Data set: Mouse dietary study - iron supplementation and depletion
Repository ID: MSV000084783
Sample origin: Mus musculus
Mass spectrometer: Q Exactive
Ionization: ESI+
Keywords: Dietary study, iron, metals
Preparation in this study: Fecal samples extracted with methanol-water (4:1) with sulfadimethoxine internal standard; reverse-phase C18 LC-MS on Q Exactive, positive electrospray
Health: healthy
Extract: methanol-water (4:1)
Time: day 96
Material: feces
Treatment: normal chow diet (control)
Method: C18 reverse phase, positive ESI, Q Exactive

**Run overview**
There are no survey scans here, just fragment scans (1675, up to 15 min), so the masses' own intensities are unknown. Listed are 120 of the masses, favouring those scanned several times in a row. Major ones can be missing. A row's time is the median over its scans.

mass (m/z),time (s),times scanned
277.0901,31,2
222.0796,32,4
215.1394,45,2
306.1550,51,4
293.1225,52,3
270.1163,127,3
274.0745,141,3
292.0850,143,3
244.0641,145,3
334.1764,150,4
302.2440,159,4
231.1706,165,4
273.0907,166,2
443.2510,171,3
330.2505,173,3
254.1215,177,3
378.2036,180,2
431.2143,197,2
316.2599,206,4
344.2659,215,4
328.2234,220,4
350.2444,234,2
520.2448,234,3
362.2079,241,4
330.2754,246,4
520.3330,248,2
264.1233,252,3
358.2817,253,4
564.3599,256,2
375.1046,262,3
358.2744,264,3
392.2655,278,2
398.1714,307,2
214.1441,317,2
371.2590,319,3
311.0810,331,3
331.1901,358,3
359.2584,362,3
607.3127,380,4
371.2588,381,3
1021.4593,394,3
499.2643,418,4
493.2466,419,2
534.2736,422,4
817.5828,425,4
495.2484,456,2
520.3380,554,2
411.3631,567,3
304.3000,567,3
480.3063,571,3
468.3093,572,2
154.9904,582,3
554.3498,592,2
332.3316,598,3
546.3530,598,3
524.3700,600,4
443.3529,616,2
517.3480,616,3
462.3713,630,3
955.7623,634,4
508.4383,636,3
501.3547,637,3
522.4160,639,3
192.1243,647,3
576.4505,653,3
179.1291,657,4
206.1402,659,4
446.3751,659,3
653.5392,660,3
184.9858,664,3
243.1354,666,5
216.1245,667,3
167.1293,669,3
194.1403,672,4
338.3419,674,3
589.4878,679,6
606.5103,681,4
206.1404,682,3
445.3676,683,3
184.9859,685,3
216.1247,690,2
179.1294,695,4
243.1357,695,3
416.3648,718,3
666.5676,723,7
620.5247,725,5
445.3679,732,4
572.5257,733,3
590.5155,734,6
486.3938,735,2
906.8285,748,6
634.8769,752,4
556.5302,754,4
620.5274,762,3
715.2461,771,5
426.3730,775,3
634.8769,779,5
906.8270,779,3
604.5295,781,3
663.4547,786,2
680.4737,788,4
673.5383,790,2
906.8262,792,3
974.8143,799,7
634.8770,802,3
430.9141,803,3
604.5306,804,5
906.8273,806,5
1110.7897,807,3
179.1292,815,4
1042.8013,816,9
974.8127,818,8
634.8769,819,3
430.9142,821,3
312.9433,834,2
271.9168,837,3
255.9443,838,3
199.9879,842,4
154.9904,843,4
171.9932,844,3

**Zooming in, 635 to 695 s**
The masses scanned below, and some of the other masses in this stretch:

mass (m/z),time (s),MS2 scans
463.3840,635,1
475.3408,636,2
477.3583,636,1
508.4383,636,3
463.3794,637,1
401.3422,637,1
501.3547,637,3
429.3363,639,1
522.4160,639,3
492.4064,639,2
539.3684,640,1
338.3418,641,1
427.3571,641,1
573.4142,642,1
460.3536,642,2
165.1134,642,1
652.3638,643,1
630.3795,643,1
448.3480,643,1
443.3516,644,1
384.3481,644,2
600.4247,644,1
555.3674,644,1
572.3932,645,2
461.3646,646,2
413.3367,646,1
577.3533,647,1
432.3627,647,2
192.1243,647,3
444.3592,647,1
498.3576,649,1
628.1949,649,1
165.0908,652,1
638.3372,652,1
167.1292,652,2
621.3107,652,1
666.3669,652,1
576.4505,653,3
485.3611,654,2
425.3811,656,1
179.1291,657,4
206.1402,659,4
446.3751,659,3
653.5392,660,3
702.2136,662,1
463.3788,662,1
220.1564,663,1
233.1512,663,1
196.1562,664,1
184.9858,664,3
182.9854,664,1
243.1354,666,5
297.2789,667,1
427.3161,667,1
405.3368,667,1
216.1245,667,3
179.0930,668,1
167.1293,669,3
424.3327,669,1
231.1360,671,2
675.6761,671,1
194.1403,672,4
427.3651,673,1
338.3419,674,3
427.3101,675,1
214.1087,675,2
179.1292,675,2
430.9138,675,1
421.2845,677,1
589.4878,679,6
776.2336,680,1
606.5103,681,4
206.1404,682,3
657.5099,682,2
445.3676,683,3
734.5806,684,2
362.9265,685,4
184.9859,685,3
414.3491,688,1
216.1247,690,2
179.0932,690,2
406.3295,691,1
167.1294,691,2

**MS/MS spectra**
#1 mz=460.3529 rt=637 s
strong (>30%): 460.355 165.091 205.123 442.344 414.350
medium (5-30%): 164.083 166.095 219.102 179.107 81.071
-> Tentative composition C29H47O4+. The selected precursor is its M+1 isotope peak. (p = 0.55)

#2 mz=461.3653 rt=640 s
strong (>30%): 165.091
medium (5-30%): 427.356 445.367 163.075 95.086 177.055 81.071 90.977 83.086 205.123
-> Tentative composition C29H49O4+. This scan alone may not settle the call. (p = 0.90).
Fragment ions: 81.071: C6H9+ | 83.086: C6H11+ | 95.086: C7H11+ | 163.075: C10H11O2+ | 165.091: C10H13O2+ | 177.055: C10H9O3+ | 205.123: C13H17O2+
Candidates for C29H48O4 [M+H]+, with the chance of each: 0.14 13'-carboxy-alpha-tocopherol, Cc1c(C)c2c(c(C)c1O)CCC(C)(CCCC(C)CCCC(C)CCCC(C)C(=O)O)O2 | 0.86 none of these

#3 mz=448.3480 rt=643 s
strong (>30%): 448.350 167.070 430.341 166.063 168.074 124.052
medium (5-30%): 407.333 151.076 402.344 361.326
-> Mass differences fit CH2O2 to 402.344.

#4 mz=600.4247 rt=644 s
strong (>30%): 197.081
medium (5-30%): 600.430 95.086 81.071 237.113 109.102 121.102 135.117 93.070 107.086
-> Tentative composition C36H58NO6+. (p = 0.69).
Fragment ions: 81.071: C6H9+ | 93.070: C7H9+ | 95.086: C7H11+ | 107.086: C8H11+ | 109.102: C8H13+ | 121.102: C9H13+ | 135.117: C10H15+ | 197.081: C10H13O4+ | 237.113: C13H17O4+ | 600.430: C36H58NO6+ precursor

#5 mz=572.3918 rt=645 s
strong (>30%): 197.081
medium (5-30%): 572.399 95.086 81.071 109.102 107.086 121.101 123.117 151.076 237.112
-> C34H54NO6+; most likely C34H50O6 as [M+NH4]+. No structure assigned. (p = 0.83).
Fragment ions: 81.071: C6H9+ | 95.086: C7H11+ | 107.086: C8H11+ | 109.102: C8H13+ | 121.101: C9H13+ | 123.117: C9H15+ | 151.076: C9H11O2+ | 197.081: C10H13O4+ | 572.399: C34H54NO6+ precursor

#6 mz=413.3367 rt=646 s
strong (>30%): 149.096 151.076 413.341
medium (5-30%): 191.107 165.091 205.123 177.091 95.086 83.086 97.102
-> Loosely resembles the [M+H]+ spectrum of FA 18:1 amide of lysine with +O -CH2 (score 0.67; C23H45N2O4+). Tentative formulas, best first: C23H45N2O4+ 0.50. Small ions: 149.096 C10H13O+, 97.102 C7H13+, 95.086 C7H11+, 83.086 C6H11+.

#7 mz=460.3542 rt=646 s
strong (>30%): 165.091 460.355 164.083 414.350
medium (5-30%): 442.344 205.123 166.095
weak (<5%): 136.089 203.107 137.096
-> Tentative formulas, best first: C27H46N3O3+ 0.75; C25H51NO4P+ 0.24. Top candidate: [M+H]+ of C27H45N3O3. If C27H46N3O3+: assigned product ions: 442.344 C27H44N3O2+, 414.350 C26H44N3O+, 205.123 C13H17O2+, 165.091 C10H13O2+. Mass differences fit H2O to 442.344, CH2O2 to 414.350.

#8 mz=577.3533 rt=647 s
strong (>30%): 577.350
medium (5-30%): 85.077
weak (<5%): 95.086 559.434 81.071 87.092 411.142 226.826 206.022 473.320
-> Tentative composition C34H50NaO6+. Another ion of the same compound would help confirm this.

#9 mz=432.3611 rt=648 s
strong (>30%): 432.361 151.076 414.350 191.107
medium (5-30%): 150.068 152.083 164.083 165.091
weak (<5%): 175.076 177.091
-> Tentative formulas, best first: C24H51NO3P+ 0.10.

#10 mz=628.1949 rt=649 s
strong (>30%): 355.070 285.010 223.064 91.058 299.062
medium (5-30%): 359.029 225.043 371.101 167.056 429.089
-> Likely siloxane background ion. (p = 0.95)

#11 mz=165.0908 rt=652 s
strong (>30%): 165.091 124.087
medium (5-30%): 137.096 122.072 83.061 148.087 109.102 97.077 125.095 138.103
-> Tentative composition C10H13O2+. This scan alone may not settle the call.

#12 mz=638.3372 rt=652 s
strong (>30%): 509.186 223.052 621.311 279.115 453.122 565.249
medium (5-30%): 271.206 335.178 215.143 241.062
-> Tentatively CC(C)(C)c1ccc(OP2OCC3(CO2)COP(=O)(Oc2ccc(C(C)(C)C)cc2C(C)(C)C)OC3)c(C(C)(C)C)c1 (C33H50O7P2, [M+NH4]+). (p = 0.54).
Fragment ions: 215.143: C15H19O+ | 223.052: C11H12O3P+ | 241.062: C11H14O4P+ | 271.206: C19H27O+ | 279.115: C15H20O3P+ | 335.178: C19H28O3P+ | 453.122: C21H27O7P2+ loss of C12H27N | 509.186: C25H35O7P2+ loss of C8H19N | 565.249: C29H43O7P2+ loss of C4H11N | 621.311: C33H51O7P2+ loss of NH3
Candidates for C33H50O7P2 [M+NH4]+, with the chance of each: 0.54 CC(C)(C)c1ccc(OP2OCC3(CO2)COP(=O)(Oc2ccc(C(C)(C)C)cc2C(C)(C)C)OC3)c(C(C)(C)C)c1 | 0.46 none of these

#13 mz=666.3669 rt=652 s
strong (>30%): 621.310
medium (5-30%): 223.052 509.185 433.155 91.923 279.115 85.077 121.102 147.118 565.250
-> Mass differences fit C2H7N to 621.310. Small ions: 147.118 C11H15+, 121.102 C9H13+, 85.077 C4H9N2+.

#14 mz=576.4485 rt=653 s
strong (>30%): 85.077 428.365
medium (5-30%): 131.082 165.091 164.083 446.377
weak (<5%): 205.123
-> Small ions: 131.082 C5H11N2O2+, 85.077 C4H9N2+.

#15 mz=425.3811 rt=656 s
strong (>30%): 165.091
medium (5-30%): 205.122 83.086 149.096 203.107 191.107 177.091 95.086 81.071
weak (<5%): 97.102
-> Small ions: 149.096 C10H13O+, 95.086 C7H11+, 83.086 C6H11+, 81.071 C6H9+.

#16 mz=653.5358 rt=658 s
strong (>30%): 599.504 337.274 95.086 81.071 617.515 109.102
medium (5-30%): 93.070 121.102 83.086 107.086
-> Tentative composition C39H73O7+.
Fragment ions: 81.071: C6H9+ | 83.086: C6H11+ | 93.070: C7H9+ | 95.086: C7H11+ | 107.086: C8H11+ | 109.102: C8H13+ | 121.102: C9H13+ | 337.274: C21H37O3+ | 599.504: C39H67O4+ loss of 3 H2O | 617.515: C39H69O5+ loss of 2 H2O

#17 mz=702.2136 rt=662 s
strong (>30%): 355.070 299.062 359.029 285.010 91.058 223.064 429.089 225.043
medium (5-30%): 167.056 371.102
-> Likely siloxane background ion. (p = 0.95)

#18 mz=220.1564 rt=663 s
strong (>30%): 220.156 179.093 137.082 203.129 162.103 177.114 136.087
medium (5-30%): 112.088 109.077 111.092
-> Tentative composition C11H18N5+. (p = 0.52).
Fragment ions: 109.077: C6H9N2+ loss of C5H9N3 | 111.092: C6H11N2+ loss of C5H7N3 | 112.088: C5H10N3+ loss of C6H8N2 | 136.087: C7H10N3+ loss of C4H8N2 | 137.082: C6H9N4+ loss of C5H9N | 162.103: C9H12N3+ loss of C2H6N2 | 203.129: C11H15N4+ loss of NH3 | 220.156: C11H18N5+ precursor

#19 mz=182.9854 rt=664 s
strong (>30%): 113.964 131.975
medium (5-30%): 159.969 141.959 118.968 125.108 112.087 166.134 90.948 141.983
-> No confident match or formula.

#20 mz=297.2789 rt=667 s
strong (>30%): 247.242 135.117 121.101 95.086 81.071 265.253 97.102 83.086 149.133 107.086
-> C19H37O2+; most likely C19H36O2 as [M+H]+. No structure assigned. (p = 0.84).
Fragment ions: 81.071: C6H9+ | 83.086: C6H11+ | 95.086: C7H11+ | 97.102: C7H13+ | 107.086: C8H11+ | 121.101: C9H13+ | 135.117: C10H15+ | 149.133: C11H17+ | 247.242: C18H31+ | 265.253: C18H33O+ loss of CH4O

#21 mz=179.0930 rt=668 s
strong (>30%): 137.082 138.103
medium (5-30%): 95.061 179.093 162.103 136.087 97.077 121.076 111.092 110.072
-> C8H11N4O+; most likely C8H10N4O as [M+H]+. No structure assigned. (p = 0.81).
Fragment ions: 95.061: C5H7N2+ loss of C3H4N2O | 97.077: C5H9N2+ loss of C3H2N2O | 110.072: C5H8N3+ loss of C3H3NO | 111.092: C6H11N2+ loss of C2N2O | 121.076: C7H9N2+ loss of CH2N2O | 136.087: C7H10N3+ loss of HNCO | 137.082: C6H9N4+ loss of C2H2O | 179.093: C8H11N4O+ precursor

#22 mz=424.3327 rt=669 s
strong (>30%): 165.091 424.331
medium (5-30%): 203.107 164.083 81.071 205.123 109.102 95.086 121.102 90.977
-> Small ions: 121.102 C9H13+, 109.102 C8H13+, 95.086 C7H11+, 81.071 C6H9+.

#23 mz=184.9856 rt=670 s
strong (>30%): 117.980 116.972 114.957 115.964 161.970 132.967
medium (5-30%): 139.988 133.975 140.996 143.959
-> Likely inorganic or metal-containing ion. (p = 0.80)

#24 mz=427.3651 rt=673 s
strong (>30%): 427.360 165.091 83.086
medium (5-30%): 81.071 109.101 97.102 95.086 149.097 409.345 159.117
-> Tentative formulas, best first: C23H47N4O3+ 0.29. Small ions: 159.117 C12H15+, 149.097 C10H13O+, 109.101 C8H13+, 97.102 C7H13+, 95.086 C7H11+, 83.086 C6H11+, 81.071 C6H9+.

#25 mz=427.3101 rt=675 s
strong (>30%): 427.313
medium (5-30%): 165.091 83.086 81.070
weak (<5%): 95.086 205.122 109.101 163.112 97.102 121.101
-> Small ions: 121.101 C9H13+, 109.101 C8H13+, 97.102 C7H13+, 95.086 C7H11+, 83.086 C6H11+, 81.070 C6H9+.

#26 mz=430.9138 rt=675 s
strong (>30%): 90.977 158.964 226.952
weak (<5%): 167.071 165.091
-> Likely salt cluster ion. (p = 0.84)

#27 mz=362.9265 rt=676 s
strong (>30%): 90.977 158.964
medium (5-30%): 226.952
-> Likely salt cluster ion. (p = 0.80)

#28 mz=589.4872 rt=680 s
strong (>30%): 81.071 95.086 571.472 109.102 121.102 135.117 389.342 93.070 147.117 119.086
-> Small ions: 147.117 C11H15+, 135.117 C10H15+, 121.102 C9H13+, 119.086 C9H11+, 109.102 C8H13+, 95.086 C7H11+, 93.070 C7H9+, 81.071 C6H9+.

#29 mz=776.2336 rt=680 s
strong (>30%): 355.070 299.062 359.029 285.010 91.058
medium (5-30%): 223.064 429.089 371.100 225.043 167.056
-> Likely siloxane background ion. (p = 0.95)

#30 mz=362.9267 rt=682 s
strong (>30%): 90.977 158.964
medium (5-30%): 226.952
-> Likely salt cluster ion. (p = 0.94)

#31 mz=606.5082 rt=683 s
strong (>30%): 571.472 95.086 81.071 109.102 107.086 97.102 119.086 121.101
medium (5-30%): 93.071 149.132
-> C37H68NO5+; most likely C37H64O5 as [M+NH4]+. No structure assigned. (p = 0.71).
Fragment ions: 81.071: C6H9+ | 93.071: C7H9+ | 95.086: C7H11+ | 97.102: C7H13+ | 107.086: C8H11+ | 109.102: C8H13+ | 119.086: C9H11+ | 121.101: C9H13+ | 149.132: C11H17+ | 571.472: C37H63O4+ loss of H2O + NH3

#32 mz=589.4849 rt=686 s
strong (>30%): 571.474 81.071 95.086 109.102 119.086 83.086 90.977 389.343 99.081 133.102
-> Tentative composition C37H65O5+. Another ion of the same compound would help confirm this. (p = 0.69).
Fragment ions: 81.071: C6H9+ | 83.086: C6H11+ | 95.086: C7H11+ | 99.081: C6H11O+ | 109.102: C8H13+ | 119.086: C9H11+ | 133.102: C10H13+ | 389.343: C26H45O2+ | 571.474: C37H63O4+ loss of H2O

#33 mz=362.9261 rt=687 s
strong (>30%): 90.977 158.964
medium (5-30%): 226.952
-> Likely salt cluster ion. (p = 0.94)

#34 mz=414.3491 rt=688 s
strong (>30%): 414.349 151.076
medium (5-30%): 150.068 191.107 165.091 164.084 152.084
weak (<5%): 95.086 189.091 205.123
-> Tentative formulas, best first: C24H49NO2P+ 0.10.

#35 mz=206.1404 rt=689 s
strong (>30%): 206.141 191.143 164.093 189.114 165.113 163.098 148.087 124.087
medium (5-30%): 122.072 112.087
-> Composition C10H16N5+; not identified further. (p = 0.97).
Fragment ions: 112.087: C5H10N3+ loss of C5H6N2 | 122.072: C6H8N3+ loss of C4H8N2 | 124.087: C6H10N3+ loss of C4H6N2 | 148.087: C8H10N3+ loss of C2H6N2 | 163.098: C8H11N4+ loss of C2H5N | 164.093: C7H10N5+ loss of C3H6 | 165.113: C8H13N4+ loss of C2H3N | 189.114: C10H13N4+ loss of NH3 | 206.141: C10H16N5+ precursor

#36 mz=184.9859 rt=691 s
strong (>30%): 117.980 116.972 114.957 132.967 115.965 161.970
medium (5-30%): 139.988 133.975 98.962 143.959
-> Likely inorganic or metal-containing ion. (p = 0.80)

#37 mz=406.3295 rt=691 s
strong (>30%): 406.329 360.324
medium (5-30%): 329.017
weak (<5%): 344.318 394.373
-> C23H45NNaO3+; most likely C23H45NO3 as [M+Na]+. No structure assigned. (p = 0.72).
Fragment ions: 344.318: C20H42NO3+ loss of C3H3Na | 360.324: C22H43NNaO+ loss of CH2O2 | 406.329: C23H45NNaO3+ precursor
Candidates for C23H45NO3 [M+Na]+, with the chance of each: 0.26 Serinolamide A, CCCCCCCCCCCCCC=CCCC(=O)N(C)C(CO)COC | 0.04 11-(dodecanoylamino)undecanoic acid, CCCCCCCCCCCC(=O)NCCCCCCCCCCC(=O)O | 0.70 none of these

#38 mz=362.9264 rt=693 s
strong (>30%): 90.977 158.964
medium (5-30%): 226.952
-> Likely salt cluster ion. (p = 0.94)

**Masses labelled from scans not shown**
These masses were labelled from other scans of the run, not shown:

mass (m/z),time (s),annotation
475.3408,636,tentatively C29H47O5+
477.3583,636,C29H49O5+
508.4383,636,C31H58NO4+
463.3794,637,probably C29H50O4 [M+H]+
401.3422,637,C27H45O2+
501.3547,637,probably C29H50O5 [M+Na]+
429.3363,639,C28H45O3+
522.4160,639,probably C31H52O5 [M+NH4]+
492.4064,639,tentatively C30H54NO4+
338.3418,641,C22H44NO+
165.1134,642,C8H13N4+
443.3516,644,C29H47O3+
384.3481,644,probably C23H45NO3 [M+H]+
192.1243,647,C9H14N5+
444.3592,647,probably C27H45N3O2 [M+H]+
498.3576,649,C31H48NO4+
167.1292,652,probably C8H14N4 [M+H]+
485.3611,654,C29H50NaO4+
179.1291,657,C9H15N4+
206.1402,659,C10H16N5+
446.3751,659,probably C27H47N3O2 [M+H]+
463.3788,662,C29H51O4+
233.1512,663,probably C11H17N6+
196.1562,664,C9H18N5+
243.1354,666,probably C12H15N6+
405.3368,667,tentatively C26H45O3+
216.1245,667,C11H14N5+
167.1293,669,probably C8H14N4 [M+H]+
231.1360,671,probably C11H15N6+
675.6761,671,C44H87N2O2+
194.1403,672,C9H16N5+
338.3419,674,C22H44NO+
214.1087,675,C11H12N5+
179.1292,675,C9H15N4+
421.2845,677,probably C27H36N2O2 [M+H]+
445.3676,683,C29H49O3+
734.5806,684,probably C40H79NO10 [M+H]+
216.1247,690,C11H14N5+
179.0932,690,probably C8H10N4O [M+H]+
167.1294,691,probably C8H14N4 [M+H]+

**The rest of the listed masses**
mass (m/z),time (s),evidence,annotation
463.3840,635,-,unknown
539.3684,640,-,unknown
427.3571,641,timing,probably [M+H-2H2O]+ of the molecule that gives 463.3794 (C29H50O4)
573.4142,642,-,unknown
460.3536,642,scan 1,perhaps an isotope peak of C29H47O4+
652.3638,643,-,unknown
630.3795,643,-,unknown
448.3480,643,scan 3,unknown
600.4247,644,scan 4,tentatively C36H58NO6+
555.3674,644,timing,probably [M+H]+ of the molecule that gives 572.3932 (C34H50O6)
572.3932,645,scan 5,probably C34H50O6 [M+NH4]+
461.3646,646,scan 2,tentatively C29H49O4+
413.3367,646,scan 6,unknown
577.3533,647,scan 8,tentatively C34H50NaO6+
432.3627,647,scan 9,unknown
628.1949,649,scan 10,probably a siloxane background ion
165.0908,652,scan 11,tentatively C10H13O2+
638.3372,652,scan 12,"tentatively CC(C)(C)c1ccc(OP2OCC3(CO2)COP(=O)(Oc2ccc(C(C)(C)C)cc2C(C)(C)C)OC3)c(C(C)(C)C)c1, C33H50O7P2 [M+NH4]+, usually a lab contaminant"
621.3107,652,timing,"probably [M+H]+ of the molecule that gives 638.3372 (C33H50O7P2), usually a lab contaminant"
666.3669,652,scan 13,unknown
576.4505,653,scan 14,unknown
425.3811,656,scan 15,unknown
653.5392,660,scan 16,tentatively C39H73O7+
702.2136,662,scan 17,probably a siloxane background ion
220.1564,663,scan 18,tentatively C11H18N5+
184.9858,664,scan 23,probably an inorganic or metal-containing ion
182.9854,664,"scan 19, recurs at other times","unknown (perhaps background, or a peak's tail)"
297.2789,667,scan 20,probably C19H36O2 [M+H]+
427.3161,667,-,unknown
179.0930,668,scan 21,probably C8H10N4O [M+H]+
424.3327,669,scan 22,unknown
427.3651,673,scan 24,unknown
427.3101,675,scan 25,unknown
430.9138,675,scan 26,probably a salt cluster ion
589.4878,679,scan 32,tentatively C37H65O5+
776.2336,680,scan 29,probably a siloxane background ion
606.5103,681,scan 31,probably C37H64O5 [M+NH4]+
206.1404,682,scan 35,C10H16N5+
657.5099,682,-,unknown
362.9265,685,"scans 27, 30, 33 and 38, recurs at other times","probably a salt cluster ion (perhaps background, or a peak's tail)"
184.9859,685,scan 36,probably an inorganic or metal-containing ion
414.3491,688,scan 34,unknown
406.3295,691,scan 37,probably C23H45NO3 [M+Na]+

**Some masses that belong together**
- At 637 s, 2 masses probably come from one molecule, C29H50O4: 463.3794 [M+H]+ and 427.3571 [M+H-2H2O]+.
- At 645 s, 2 masses probably come from one molecule, C34H50O6: 572.3932 [M+NH4]+ and 555.3674 [M+H]+.
- At 652 s, 2 masses probably come from one molecule, tentatively CC(C)(C)c1ccc(OP2OCC3(CO2)COP(=O)(Oc2ccc(C(C)(C)C)cc2C(C)(C)C)OC3)c(C(C)(C)C)c1 (C33H50O7P2), usually a lab contaminant: 638.3372 [M+NH4]+ and 621.3107 [M+H]+.